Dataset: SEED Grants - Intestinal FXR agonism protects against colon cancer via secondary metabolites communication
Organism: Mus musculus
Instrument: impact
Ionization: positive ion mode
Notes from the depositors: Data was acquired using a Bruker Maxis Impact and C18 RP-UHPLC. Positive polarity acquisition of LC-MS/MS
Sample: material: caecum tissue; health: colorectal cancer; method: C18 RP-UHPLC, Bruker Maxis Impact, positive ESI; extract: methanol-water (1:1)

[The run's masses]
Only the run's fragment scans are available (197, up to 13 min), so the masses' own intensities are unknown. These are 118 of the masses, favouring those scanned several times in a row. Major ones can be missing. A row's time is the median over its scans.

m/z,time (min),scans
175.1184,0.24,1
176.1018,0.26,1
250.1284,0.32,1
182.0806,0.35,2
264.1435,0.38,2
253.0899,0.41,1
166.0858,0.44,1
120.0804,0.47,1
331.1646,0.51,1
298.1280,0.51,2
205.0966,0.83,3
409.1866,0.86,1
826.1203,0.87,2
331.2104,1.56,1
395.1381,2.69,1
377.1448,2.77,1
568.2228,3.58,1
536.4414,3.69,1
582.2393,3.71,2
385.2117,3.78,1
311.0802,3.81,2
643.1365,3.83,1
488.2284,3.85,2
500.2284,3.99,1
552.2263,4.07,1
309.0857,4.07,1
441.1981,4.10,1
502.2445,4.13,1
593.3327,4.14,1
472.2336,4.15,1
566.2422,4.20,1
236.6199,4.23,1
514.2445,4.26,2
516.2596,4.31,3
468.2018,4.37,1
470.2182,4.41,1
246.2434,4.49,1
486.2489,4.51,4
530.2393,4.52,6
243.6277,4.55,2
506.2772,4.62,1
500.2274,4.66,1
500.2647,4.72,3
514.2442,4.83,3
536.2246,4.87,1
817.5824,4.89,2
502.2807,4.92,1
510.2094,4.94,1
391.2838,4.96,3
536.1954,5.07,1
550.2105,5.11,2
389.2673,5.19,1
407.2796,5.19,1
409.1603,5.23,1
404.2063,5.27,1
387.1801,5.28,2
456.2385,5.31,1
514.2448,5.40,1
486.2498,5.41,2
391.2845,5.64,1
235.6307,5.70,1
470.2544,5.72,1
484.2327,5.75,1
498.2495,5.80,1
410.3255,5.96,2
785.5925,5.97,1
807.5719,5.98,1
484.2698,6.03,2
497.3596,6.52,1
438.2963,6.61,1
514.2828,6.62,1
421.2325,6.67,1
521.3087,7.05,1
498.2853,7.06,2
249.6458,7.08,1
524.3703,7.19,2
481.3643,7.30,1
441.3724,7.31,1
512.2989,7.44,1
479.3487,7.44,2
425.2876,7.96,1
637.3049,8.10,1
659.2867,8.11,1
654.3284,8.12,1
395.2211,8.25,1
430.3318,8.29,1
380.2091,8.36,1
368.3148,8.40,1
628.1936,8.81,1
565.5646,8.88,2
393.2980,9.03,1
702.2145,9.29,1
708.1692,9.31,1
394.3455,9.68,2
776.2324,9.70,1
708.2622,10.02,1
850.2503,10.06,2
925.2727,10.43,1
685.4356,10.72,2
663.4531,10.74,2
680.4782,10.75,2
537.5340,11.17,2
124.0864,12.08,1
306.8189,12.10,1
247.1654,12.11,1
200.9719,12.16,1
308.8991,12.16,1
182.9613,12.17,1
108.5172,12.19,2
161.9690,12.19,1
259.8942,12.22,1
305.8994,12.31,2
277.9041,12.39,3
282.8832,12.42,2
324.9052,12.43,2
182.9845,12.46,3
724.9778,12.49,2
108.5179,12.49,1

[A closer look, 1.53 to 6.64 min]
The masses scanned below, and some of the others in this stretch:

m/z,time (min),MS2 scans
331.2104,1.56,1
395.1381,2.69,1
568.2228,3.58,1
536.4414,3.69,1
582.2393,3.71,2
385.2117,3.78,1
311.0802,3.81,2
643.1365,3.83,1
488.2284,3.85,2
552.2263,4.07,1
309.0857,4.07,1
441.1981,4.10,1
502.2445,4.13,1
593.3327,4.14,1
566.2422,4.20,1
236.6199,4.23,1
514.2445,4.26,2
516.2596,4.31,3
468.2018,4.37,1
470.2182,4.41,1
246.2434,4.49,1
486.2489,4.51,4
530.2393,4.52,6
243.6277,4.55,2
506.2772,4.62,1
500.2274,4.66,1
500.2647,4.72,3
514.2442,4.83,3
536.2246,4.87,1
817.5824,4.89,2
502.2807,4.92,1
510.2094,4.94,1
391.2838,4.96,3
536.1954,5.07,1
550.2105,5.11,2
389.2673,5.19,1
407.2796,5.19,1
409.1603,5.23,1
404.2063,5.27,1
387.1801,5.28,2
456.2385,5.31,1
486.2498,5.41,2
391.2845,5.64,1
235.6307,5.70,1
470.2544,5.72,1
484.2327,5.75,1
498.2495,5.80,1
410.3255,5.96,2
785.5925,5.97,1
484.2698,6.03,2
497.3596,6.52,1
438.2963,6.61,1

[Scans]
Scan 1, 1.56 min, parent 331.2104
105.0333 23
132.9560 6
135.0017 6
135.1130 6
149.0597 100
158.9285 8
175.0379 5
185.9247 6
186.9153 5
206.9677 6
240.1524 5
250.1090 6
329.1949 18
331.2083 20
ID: Formula candidates: C17H31O6+, score 0.63. Top candidate: [M+H]+ of C17H30O6. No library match.

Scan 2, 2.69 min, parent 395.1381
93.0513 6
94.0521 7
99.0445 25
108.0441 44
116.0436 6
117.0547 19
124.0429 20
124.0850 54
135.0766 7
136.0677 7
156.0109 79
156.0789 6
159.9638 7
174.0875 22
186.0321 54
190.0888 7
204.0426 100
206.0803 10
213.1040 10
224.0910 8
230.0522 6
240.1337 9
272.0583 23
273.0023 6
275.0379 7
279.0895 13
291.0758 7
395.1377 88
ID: Likely formula C17H22N4O5S ([M+H]+, ion C17H23N4O5S+). Likely class: Benzene and substituted derivatives.
Chance of each structure for C17H22N4O5S [M+H]+: Cc1cc(C)nc(NS(=O)(=O)c2ccc(NC3CC(O)C(CO)O3)cc2)n1 (in silico): 17%; something else: 83%

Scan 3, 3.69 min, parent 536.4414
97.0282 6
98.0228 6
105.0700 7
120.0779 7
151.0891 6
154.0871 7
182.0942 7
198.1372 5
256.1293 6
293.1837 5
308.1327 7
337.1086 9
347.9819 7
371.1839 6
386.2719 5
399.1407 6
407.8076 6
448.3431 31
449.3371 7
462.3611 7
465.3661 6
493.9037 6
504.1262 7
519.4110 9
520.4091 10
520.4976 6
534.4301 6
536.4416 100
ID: Ion formula probably C31H58N3O4+. A better scan would help confirm this.

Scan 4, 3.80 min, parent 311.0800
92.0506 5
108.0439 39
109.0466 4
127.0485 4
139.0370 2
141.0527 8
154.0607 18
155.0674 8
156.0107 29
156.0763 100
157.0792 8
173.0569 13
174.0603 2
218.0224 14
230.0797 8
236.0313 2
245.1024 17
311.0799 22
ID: [M+H]+ of C12H14N4O4S, probably Sulfadimethoxine, COc1cc(NS(=O)(=O)c2ccc(N)cc2)nc(OC)n1. Likely class: Benzene and substituted derivatives.
Chance of each structure for C12H14N4O4S [M+H]+: Sulfadimethoxine, COc1cc(NS(=O)(=O)c2ccc(N)cc2)nc(OC)n1: 78%; sulphamoprine, COc1cc(OC)nc(NS(=O)(=O)c2ccc(N)cc2)n1: 9%; Sulfadoxine, COc1ncnc(NS(=O)(=O)c2ccc(N)cc2)c1OC: 5%; something else: 8%

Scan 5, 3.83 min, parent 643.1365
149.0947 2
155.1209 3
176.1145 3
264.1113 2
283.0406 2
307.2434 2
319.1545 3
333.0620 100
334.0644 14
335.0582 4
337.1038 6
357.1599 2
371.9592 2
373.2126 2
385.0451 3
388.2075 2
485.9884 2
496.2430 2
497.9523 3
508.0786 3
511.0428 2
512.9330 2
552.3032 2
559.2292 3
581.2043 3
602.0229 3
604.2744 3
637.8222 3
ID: Comes out with scan 4, and together they fit one molecule, C12H14N4O4S, as [M+H]+ there and [2M+Na]+ here. So this ion is probably C24H28N8NaO8S2+.

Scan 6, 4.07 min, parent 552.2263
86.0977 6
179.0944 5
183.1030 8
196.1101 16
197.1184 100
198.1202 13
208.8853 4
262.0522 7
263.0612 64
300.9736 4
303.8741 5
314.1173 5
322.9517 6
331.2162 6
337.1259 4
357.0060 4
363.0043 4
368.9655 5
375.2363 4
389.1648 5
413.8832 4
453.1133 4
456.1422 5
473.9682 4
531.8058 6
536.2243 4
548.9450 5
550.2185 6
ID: Ion formula probably C23H38NO14+. A better scan would help confirm this.

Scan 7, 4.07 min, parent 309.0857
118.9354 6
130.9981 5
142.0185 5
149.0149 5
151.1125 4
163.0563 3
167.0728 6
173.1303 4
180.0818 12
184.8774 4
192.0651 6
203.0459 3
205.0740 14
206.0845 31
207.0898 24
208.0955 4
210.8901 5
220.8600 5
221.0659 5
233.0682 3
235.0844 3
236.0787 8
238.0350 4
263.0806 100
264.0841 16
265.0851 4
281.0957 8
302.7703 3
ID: Losses from the precursor: CH2O2 to 263.0806. Likely formula C17H12N2O4 ([M+H]+, ion C17H13N2O4+). A better scan would help confirm this.
Chance of each structure for C17H12N2O4 [M+H]+: Flazin, O=C(O)c1cc2c([nH]c3ccccc32)c(-c2ccc(CO)o2)n1: 38%; Chaetominedione, O=c1[nH]c(O)c2cc3ccccc3nc2c1-c1ccc(CO)o1: 7%; something else: 55%

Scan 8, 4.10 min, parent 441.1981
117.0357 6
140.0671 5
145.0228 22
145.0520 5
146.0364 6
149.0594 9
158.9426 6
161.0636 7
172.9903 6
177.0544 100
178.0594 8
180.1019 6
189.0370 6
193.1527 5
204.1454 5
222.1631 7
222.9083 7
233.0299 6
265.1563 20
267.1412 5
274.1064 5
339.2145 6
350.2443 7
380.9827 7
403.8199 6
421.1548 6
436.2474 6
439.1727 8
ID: [M+H]+ of C24H28N2O6; best candidate, uncertain: Diferuloyl putrescine, COc1cc(C=CC(=O)NCCCCNC(=O)C=Cc2ccc(O)c(OC)c2)ccc1O. A better scan would help confirm this.
Chance of each structure for C24H28N2O6 [M+H]+: Diferuloyl putrescine, COc1cc(C=CC(=O)NCCCCNC(=O)C=Cc2ccc(O)c(OC)c2)ccc1O: 65%; something else: 35%

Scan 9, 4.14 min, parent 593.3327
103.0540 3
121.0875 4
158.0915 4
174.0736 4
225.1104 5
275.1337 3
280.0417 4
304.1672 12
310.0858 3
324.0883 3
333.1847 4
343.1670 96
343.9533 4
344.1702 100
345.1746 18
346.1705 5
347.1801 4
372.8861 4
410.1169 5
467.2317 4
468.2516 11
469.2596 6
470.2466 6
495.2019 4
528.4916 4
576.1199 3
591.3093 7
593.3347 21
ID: [M+H]+ of C33H44N4O6; best candidate, uncertain: Urobilinogen, CCC1=C(C)C(Cc2[nH]c(Cc3[nH]c(CC4NC(=O)C(C)=C4CC)c(C)c3CCC(=O)O)c(CCC(=O)O)c2C)NC1=O. Likely class: Tetrapyrroles and derivatives.
Chance of each structure for C33H44N4O6 [M+H]+: Urobilinogen, CCC1=C(C)C(Cc2[nH]c(Cc3[nH]c(CC4NC(=O)C(C)=C4CC)c(C)c3CCC(=O)O)c(CCC(=O)O)c2C)NC1=O: 56%; CCC=C(C)C(Cc1[nH]c(C=C2N=C(CC3NC(=O)C(C)=C3CC)C(C)=C2CCC(=O)O)c(CCC(=O)O)c1C)NC=O: 4%; something else: 40%

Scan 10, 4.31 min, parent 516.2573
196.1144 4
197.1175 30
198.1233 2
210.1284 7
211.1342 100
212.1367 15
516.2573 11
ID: Ion formula probably C28H38NO8+. A better scan would help confirm this.

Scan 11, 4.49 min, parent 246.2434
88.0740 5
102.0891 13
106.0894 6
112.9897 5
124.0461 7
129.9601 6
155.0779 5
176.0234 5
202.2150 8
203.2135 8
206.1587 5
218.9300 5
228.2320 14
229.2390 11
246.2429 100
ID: Losses from the precursor: H2O to 228.2320. Ion formula C14H32NO2+; adduct and structure open. A better scan would help confirm this.

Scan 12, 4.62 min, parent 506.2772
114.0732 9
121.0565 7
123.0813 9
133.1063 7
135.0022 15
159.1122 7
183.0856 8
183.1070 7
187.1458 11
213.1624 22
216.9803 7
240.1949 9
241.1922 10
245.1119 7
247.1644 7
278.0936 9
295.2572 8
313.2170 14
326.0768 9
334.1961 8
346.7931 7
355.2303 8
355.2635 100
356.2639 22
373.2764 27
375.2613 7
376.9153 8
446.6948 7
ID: Likely formula C24H40O8S ([M+NH4]+, ion C24H44NO8S+). Likely class: Steroids and steroid derivatives.
Chance of each structure for C24H40O8S [M+NH4]+: Cholic acid 3-sulfate, CC(CCC(=O)O)C1CCC2C3C(O)CC4CC(OS(=O)(=O)O)CCC4(C)C3CC(O)C12C: 22%; CC(CCC(=O)OS(=O)(=O)O)C1CCC2C3C(O)CC4CC(O)CCC4(C)C3CC(O)C12C: 3%; something else: 75%

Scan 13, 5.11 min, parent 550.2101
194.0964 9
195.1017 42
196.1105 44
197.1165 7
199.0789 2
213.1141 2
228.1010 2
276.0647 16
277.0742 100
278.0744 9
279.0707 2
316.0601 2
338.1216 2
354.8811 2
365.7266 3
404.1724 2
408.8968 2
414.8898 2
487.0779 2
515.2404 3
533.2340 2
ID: Formula candidates: C27H36NO9S+, score 0.29. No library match.

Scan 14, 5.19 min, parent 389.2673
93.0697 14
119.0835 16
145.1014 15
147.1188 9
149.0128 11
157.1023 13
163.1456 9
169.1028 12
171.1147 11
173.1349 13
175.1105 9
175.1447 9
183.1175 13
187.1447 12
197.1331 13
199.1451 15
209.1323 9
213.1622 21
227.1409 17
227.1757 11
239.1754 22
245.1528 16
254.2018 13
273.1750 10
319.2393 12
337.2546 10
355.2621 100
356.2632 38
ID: Ion formula C24H37O4+; adduct and structure open.

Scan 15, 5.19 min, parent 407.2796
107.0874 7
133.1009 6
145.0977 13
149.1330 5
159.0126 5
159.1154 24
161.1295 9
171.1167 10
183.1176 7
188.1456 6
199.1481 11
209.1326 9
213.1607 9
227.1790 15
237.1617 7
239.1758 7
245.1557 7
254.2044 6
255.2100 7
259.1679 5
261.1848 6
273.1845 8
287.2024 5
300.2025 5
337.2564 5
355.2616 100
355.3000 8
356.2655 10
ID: Ion formula probably C24H39O5+.

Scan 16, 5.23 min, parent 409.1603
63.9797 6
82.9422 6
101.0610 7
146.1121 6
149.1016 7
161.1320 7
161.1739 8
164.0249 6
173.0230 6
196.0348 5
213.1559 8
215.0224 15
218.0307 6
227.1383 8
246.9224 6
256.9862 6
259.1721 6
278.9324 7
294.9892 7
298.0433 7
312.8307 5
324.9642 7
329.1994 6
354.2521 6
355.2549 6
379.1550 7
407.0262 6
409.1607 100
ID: Ion formula probably C22H26NaO6+. A better scan would help confirm this.

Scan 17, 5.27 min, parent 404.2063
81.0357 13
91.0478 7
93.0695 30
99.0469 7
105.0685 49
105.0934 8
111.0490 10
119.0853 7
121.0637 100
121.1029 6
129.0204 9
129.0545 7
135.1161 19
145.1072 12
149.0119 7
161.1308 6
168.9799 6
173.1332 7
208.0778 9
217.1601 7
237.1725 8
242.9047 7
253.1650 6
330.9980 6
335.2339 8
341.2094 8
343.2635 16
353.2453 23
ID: Ion formula probably C22H30NO6+.

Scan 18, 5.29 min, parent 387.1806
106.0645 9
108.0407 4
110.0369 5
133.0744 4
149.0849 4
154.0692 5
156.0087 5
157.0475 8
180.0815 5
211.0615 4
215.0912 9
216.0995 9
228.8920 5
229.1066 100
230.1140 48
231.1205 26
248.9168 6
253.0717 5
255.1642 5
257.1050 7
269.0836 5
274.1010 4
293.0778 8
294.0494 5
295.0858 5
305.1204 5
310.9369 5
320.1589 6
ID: [M+H]+ of C22H26O6; best candidate, uncertain: Cc1ccc(C2OC3COC(c4ccc(C)cc4)OC3C(C(O)CO)O2)cc1. A better scan would help confirm this.
Chance of each structure for C22H26O6 [M+H]+: Cc1ccc(C2OC3COC(c4ccc(C)cc4)OC3C(C(O)CO)O2)cc1: 61%; something else: 39%

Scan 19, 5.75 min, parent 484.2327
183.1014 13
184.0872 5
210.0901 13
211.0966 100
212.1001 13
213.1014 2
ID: [M+H]+ of C28H29N5O3; a weak lead is CN(C(=O)Oc1cccc(-c2ccc(N3CCOCC3)cc2)c1)C1(c2ccnc(C#N)n2)CCCC1 or something close to it.

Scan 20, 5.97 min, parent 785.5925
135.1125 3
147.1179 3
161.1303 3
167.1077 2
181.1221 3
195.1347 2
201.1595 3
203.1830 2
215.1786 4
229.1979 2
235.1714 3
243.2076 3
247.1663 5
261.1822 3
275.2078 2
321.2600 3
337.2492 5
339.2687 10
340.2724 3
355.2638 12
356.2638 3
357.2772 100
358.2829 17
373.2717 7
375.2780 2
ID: Ion formula C48H81O8+; adduct and structure open. A better scan would help confirm this.

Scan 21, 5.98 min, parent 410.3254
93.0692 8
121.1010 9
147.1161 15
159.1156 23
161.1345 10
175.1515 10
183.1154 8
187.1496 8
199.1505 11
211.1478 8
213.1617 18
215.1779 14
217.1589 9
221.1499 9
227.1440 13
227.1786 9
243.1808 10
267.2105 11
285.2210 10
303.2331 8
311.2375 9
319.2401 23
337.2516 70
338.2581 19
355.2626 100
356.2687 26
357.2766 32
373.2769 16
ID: Ion formula C24H44NO4+; adduct and structure open. Much of the strong signal is not assigned to this ion.

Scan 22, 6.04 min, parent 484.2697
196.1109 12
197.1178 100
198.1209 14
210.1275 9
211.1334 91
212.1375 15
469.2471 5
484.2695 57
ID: Ion formula probably C31H35N2O3+. What was isolated is the M+1 isotope of that ion.

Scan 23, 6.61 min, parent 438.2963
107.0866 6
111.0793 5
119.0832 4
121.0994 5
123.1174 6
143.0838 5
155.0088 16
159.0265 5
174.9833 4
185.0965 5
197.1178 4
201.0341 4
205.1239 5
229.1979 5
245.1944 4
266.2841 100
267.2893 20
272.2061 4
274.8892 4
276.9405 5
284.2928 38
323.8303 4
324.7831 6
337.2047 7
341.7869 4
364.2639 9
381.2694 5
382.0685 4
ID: Probably LPE O-16:1, C21H44NO6P, as [M+H]+.

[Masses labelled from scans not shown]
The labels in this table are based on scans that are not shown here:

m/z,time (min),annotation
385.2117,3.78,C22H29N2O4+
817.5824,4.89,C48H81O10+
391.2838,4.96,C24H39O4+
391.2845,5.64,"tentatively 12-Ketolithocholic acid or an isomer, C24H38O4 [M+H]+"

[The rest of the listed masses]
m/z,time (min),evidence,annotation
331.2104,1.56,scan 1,not assigned
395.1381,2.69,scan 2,probably C17H22N4O5S [M+H]+
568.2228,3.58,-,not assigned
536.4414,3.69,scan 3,tentatively C31H58N3O4+
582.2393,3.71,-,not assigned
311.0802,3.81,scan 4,"likely Sulfadimethoxine, C12H14N4O4S [M+H]+, often an added standard"
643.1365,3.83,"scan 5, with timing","probably [2M+Na]+ of the molecule that gives 311.0802 (likely Sulfadimethoxine), often an added standard"
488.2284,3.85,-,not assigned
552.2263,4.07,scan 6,tentatively C23H38NO14+
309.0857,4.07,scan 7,probably C17H12N2O4 [M+H]+
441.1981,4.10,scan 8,"tentatively Diferuloyl putrescine, C24H28N2O6 [M+H]+"
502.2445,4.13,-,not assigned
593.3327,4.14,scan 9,"tentatively Urobilinogen, C33H44N4O6 [M+H]+"
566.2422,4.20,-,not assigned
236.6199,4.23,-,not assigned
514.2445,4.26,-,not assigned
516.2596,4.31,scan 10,tentatively C28H38NO8+
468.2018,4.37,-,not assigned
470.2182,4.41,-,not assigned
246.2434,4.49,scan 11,probably C14H32NO2+
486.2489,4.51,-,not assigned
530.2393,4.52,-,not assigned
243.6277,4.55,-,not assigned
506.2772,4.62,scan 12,probably C24H40O8S [M+NH4]+
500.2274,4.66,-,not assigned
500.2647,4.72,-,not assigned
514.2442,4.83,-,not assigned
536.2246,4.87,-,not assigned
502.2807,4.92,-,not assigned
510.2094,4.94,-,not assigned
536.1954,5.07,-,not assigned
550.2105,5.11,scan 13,not assigned
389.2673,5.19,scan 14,probably C24H37O4+
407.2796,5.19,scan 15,tentatively C24H39O5+
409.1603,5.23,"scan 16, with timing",probably [M+Na]+ of the molecule that gives 387.1801 (C22H26O6)
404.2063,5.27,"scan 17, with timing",probably [M+NH4]+ of the molecule that gives 387.1801 (C22H26O6)
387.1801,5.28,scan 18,"tentatively Cc1ccc(C2OC3COC(c4ccc(C)cc4)OC3C(C(O)CO)O2)cc1, C22H26O6 [M+H]+"
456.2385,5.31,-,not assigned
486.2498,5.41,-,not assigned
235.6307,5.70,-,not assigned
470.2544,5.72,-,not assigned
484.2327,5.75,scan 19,"tentatively CN(C(=O)Oc1cccc(-c2ccc(N3CCOCC3)cc2)c1)C1(c2ccnc(C#N)n2)CCCC1 or an isomer, C28H29N5O3 [M+H]+"
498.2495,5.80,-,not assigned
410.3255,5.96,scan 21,probably C24H44NO4+ (the spectrum may be mixed)
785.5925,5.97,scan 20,probably C48H81O8+
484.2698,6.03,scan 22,perhaps an isotope peak of C31H35N2O3+
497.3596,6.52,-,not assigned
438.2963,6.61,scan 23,"likely LPE O-16:1, C21H44NO6P [M+H]+"

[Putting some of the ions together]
- At 3.81 min, 2 masses probably come from one molecule, likely Sulfadimethoxine (C12H14N4O4S), often an added standard: 311.0802 [M+H]+ and 643.1365 [2M+Na]+.
- At 5.28 min, 3 masses probably come from one molecule, tentatively Cc1ccc(C2OC3COC(c4ccc(C)cc4)OC3C(C(O)CO)O2)cc1 (C22H26O6): 387.1801 [M+H]+, 409.1603 [M+Na]+ and 404.2063 [M+NH4]+.